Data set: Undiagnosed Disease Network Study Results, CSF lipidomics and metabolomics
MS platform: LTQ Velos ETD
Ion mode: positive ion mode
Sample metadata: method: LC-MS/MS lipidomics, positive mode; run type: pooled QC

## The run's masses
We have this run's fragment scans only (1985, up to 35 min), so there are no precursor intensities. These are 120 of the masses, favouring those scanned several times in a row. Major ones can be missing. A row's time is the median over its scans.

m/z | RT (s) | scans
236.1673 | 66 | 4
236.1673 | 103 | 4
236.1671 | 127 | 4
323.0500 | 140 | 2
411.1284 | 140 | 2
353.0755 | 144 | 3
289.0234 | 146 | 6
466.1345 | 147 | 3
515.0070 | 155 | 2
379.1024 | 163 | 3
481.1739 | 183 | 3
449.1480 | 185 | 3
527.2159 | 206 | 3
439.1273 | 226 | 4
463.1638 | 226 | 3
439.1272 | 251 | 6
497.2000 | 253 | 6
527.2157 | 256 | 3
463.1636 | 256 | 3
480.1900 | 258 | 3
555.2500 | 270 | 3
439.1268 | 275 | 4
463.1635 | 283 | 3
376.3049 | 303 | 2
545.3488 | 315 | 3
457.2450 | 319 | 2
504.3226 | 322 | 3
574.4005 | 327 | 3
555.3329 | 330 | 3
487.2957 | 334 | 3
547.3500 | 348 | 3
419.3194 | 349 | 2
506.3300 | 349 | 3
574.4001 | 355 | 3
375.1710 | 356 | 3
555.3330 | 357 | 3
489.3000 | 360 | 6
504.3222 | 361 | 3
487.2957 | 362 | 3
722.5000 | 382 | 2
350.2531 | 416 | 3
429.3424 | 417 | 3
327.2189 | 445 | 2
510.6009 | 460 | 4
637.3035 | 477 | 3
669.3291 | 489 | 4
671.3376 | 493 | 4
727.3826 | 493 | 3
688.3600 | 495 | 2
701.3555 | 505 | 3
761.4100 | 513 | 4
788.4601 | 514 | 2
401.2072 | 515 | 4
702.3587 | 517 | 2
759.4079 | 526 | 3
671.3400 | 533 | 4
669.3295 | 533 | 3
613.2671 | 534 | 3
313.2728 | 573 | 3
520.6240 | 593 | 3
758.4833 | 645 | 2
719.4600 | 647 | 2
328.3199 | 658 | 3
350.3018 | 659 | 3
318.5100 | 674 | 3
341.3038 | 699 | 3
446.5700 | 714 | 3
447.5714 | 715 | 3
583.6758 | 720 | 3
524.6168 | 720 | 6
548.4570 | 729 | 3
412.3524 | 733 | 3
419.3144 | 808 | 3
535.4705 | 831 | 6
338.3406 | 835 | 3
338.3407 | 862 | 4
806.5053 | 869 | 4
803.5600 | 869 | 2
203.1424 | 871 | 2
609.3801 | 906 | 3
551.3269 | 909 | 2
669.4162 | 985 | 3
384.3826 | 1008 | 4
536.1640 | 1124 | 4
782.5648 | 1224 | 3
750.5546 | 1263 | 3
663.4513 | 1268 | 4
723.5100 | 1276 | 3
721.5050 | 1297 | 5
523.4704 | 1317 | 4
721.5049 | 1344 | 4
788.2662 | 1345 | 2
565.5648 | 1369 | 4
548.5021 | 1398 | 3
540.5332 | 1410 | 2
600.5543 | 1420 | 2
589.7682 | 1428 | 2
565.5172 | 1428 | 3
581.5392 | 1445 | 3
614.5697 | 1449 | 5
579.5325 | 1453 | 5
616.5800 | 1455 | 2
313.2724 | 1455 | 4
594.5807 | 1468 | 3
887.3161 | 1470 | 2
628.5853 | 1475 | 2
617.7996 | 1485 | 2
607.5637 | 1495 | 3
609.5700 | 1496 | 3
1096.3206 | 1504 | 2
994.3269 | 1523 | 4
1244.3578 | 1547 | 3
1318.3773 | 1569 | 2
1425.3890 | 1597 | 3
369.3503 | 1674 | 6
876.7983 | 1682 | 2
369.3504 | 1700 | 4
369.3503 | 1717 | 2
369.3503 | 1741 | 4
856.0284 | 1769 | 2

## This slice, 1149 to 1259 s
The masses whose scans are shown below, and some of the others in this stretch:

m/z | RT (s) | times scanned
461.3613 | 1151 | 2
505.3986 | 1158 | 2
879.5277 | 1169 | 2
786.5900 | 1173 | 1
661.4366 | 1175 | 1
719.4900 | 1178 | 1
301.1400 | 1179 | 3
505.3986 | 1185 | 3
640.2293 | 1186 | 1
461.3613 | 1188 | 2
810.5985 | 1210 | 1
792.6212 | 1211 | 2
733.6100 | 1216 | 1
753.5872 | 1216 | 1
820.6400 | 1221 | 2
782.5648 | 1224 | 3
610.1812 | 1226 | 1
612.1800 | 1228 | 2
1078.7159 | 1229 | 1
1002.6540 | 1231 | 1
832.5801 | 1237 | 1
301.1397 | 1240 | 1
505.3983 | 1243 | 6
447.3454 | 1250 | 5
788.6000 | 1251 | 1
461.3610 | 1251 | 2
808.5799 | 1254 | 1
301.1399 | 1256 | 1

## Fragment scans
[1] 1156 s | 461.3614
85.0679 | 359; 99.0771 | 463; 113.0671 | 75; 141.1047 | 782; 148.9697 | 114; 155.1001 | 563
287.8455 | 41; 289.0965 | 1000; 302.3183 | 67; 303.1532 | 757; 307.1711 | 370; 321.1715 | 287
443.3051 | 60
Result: Ion formula C29H49O4+; adduct and structure open. A better scan would help confirm this. Much of the strong signal is not assigned to this ion.

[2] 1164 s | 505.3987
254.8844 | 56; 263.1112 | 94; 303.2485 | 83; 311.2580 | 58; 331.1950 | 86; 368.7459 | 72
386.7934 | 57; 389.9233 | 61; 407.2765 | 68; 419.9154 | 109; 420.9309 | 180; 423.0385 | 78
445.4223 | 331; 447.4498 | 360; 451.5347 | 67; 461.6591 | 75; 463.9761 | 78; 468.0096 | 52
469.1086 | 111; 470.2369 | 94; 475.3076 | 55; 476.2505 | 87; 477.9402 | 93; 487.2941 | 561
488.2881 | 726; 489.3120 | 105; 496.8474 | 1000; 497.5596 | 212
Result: Ion formula probably C30H53N2O4+. A better scan would help confirm this. Much of the strong signal is not assigned to this ion.

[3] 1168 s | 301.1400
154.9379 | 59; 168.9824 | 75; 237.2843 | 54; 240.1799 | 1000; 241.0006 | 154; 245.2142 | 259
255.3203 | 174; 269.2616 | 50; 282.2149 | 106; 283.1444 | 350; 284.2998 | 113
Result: Ion formula C16H22NaO4+; adduct and structure open. Another ion of the same compound would help confirm this.

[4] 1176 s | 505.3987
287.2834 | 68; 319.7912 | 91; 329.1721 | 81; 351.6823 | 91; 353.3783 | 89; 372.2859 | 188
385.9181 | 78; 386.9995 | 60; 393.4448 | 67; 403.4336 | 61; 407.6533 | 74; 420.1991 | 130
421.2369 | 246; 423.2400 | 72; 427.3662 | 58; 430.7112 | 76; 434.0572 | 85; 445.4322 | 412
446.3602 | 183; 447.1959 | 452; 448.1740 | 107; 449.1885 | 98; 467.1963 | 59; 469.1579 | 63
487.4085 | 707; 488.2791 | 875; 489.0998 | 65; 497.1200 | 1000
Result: Ion formula probably C30H53N2O4+. A better scan would help confirm this. Much of the strong signal is not assigned to this ion.

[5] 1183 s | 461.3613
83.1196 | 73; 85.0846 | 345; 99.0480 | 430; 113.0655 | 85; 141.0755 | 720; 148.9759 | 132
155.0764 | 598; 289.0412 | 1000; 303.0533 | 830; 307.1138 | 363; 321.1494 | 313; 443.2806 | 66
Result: Ion formula probably C29H49O4+. A better scan would help confirm this. Much of the strong signal is not assigned to this ion.

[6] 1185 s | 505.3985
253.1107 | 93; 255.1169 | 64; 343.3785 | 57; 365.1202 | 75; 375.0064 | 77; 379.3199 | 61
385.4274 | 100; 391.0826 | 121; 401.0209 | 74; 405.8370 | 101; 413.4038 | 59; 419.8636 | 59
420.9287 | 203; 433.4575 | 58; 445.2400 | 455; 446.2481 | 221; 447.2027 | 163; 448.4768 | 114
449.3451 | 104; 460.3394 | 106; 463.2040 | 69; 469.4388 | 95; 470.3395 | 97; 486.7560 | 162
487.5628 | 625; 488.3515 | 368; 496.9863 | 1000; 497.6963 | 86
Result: Ion formula probably C30H53N2O4+. A better scan would help confirm this. Much of the strong signal is not assigned to this ion.

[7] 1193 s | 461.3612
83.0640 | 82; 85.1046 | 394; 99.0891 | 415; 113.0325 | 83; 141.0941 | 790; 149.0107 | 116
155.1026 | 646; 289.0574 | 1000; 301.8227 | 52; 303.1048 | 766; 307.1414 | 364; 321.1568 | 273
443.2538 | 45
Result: Ion formula C29H49O4+; adduct and structure open. A better scan would help confirm this. Much of the strong signal is not assigned to this ion.

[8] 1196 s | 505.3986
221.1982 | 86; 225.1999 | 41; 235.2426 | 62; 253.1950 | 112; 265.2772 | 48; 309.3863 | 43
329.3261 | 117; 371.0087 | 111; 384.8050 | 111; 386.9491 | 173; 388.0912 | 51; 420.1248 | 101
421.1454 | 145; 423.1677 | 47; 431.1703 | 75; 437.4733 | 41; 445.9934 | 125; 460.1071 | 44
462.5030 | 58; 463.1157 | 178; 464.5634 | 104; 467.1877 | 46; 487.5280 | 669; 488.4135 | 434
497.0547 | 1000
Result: Ion formula probably C30H53N2O4+. A better scan would help confirm this. Much of the strong signal is not assigned to this ion.

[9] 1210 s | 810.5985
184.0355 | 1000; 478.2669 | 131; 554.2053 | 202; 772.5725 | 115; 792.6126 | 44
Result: Tentatively the lipid PC 38:4 (C46H84NO8P, [M+H]+). A better scan would help confirm this.
Fragment ions:
  184.0355: C4H11NO5P+

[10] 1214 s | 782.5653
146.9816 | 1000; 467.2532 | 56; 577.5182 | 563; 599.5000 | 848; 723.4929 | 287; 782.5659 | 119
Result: [M+Na]+ of PC 34:1, C42H82NO8P.
Fragment ions:
  782.5659: C42H82NNaO8P+ precursor
  723.4929: C39H73NaO8P+
  467.2532: C23H41NaO6P+
  146.9816: C2H5NaO4P+

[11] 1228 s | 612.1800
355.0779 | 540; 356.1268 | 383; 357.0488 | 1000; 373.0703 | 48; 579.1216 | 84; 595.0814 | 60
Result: Likely siloxane background ion. A better scan would help confirm this.

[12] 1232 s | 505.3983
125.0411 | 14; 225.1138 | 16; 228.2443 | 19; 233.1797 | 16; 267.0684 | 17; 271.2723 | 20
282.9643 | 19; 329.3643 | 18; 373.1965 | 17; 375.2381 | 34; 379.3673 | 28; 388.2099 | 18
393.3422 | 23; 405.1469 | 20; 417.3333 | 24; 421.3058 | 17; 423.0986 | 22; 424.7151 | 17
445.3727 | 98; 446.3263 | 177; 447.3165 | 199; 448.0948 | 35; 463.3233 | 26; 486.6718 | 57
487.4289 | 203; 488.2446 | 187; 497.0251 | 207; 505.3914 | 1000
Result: Mass differences fit C3H9N to 446.3263. No confident formula. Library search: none.

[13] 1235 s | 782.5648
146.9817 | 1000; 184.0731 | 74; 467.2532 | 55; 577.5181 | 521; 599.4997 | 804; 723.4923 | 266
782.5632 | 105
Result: [M+Na]+ of PC 34:1, C42H82NO8P.
Fragment ions:
  782.5632: C42H82NNaO8P+ precursor
  723.4923: C39H73NaO8P+
  467.2532: C23H41NaO6P+
  146.9817: C2H5NaO4P+

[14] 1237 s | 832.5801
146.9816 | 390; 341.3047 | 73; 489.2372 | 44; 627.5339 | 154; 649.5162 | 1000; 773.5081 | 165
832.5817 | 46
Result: Tentatively the lipid PC 38:4 (C46H84NO8P, [M+Na]+).
Fragment ions:
  832.5817: C46H84NNaO8P+ precursor
  773.5081: C43H75NaO8P+
  489.2372: C25H39NaO6P+
  341.3047: C21H41O3+
  146.9816: C2H5NaO4P+

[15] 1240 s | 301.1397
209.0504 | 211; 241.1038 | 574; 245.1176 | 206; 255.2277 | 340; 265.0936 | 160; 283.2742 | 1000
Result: Ion formula C16H22NaO4+; adduct and structure open. Another ion of the same compound would help confirm this.

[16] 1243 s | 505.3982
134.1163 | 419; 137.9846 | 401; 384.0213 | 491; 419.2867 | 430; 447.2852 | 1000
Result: Ion formula probably C30H53N2O4+. A better scan would help confirm this.

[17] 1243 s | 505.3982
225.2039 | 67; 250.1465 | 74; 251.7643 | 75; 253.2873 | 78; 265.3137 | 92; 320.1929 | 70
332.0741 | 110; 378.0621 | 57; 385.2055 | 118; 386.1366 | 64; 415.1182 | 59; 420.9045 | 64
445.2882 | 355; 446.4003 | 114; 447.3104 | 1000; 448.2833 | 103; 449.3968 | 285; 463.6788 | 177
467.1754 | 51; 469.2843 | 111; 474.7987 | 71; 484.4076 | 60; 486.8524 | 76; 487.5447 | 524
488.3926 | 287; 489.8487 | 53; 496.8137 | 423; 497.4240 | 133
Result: Ion formula probably C30H53N2O4+. A better scan would help confirm this.

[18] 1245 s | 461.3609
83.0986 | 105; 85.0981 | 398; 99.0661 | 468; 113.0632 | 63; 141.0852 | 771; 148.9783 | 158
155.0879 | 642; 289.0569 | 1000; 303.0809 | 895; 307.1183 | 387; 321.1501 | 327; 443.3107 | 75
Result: Ion formula probably C29H49O4+. A better scan would help confirm this. Much of the strong signal is not assigned to this ion.

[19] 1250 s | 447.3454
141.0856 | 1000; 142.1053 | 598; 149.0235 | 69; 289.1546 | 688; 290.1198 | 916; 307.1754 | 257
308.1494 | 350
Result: Ion formula probably C28H47O4+. A better scan would help confirm this. Much of the strong signal is not assigned to this ion.

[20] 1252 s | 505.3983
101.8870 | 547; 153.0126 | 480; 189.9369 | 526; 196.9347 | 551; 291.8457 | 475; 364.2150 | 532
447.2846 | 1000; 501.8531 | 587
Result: Ion formula probably C30H53N2O4+. A better scan would help confirm this. Much of the strong signal is not assigned to this ion.

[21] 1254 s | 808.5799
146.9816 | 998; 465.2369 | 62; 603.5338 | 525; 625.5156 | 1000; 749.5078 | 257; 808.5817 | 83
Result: C44H84NNaO8P+; most likely C44H84NO8P as [M+Na]+. No structure assigned. Likely class: Glycerophospholipids.
Fragment ions:
  808.5817: C44H84NNaO8P+ precursor
  749.5078: C41H75NaO8P+
  465.2369: C23H39NaO6P+
  146.9816: C2H5NaO4P+

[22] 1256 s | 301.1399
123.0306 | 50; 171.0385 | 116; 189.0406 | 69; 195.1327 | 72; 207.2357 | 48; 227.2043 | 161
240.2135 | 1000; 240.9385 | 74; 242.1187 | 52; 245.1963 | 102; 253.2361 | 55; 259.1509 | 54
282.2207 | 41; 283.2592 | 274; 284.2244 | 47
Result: Ion formula C16H22NaO4+; adduct and structure open. Another ion of the same compound would help confirm this.

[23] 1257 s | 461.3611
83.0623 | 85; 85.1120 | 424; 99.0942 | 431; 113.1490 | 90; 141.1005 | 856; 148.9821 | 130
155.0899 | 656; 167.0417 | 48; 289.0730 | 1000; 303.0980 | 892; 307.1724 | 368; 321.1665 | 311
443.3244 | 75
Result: Ion formula probably C29H49O4+. A better scan would help confirm this. Much of the strong signal is not assigned to this ion.

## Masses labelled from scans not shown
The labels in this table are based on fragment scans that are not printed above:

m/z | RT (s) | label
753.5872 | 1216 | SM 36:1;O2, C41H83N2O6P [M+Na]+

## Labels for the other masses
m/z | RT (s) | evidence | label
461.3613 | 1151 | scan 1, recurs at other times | probably C29H49O4+ (the spectrum may be mixed) (perhaps background, or a peak's tail)
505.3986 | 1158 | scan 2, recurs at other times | tentatively C30H53N2O4+ (the spectrum may be mixed) (perhaps background, or a peak's tail)
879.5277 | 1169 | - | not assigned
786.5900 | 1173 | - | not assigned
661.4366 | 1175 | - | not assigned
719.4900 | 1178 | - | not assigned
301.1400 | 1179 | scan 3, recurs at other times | probably C16H22NaO4+ (perhaps background, or a peak's tail)
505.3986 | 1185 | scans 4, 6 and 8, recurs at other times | tentatively C30H53N2O4+ (the spectrum may be mixed) (perhaps background, or a peak's tail)
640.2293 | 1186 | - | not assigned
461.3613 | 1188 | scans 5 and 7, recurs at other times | tentatively C29H49O4+ (the spectrum may be mixed) (perhaps background, or a peak's tail)
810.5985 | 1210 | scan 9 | tentatively PC 38:4, C46H84NO8P [M+H]+
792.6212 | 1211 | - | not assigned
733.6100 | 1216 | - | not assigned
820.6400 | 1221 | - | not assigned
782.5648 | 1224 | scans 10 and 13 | PC 34:1, C42H82NO8P [M+Na]+
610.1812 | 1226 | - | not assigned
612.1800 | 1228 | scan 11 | probably a siloxane background ion
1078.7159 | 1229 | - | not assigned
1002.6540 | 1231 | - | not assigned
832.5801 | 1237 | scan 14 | tentatively PC 38:4, C46H84NO8P [M+Na]+
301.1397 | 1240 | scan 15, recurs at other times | probably C16H22NaO4+ (perhaps background, or a peak's tail)
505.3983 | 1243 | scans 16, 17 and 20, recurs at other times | tentatively C30H53N2O4+ (perhaps background, or a peak's tail)
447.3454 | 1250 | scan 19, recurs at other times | tentatively C28H47O4+ (the spectrum may be mixed) (perhaps background, or a peak's tail)
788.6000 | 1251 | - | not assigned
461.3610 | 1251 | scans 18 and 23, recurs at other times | tentatively C29H49O4+ (the spectrum may be mixed) (perhaps background, or a peak's tail)
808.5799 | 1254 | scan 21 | probably C44H84NO8P [M+Na]+
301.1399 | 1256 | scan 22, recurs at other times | probably C16H22NaO4+ (perhaps background, or a peak's tail)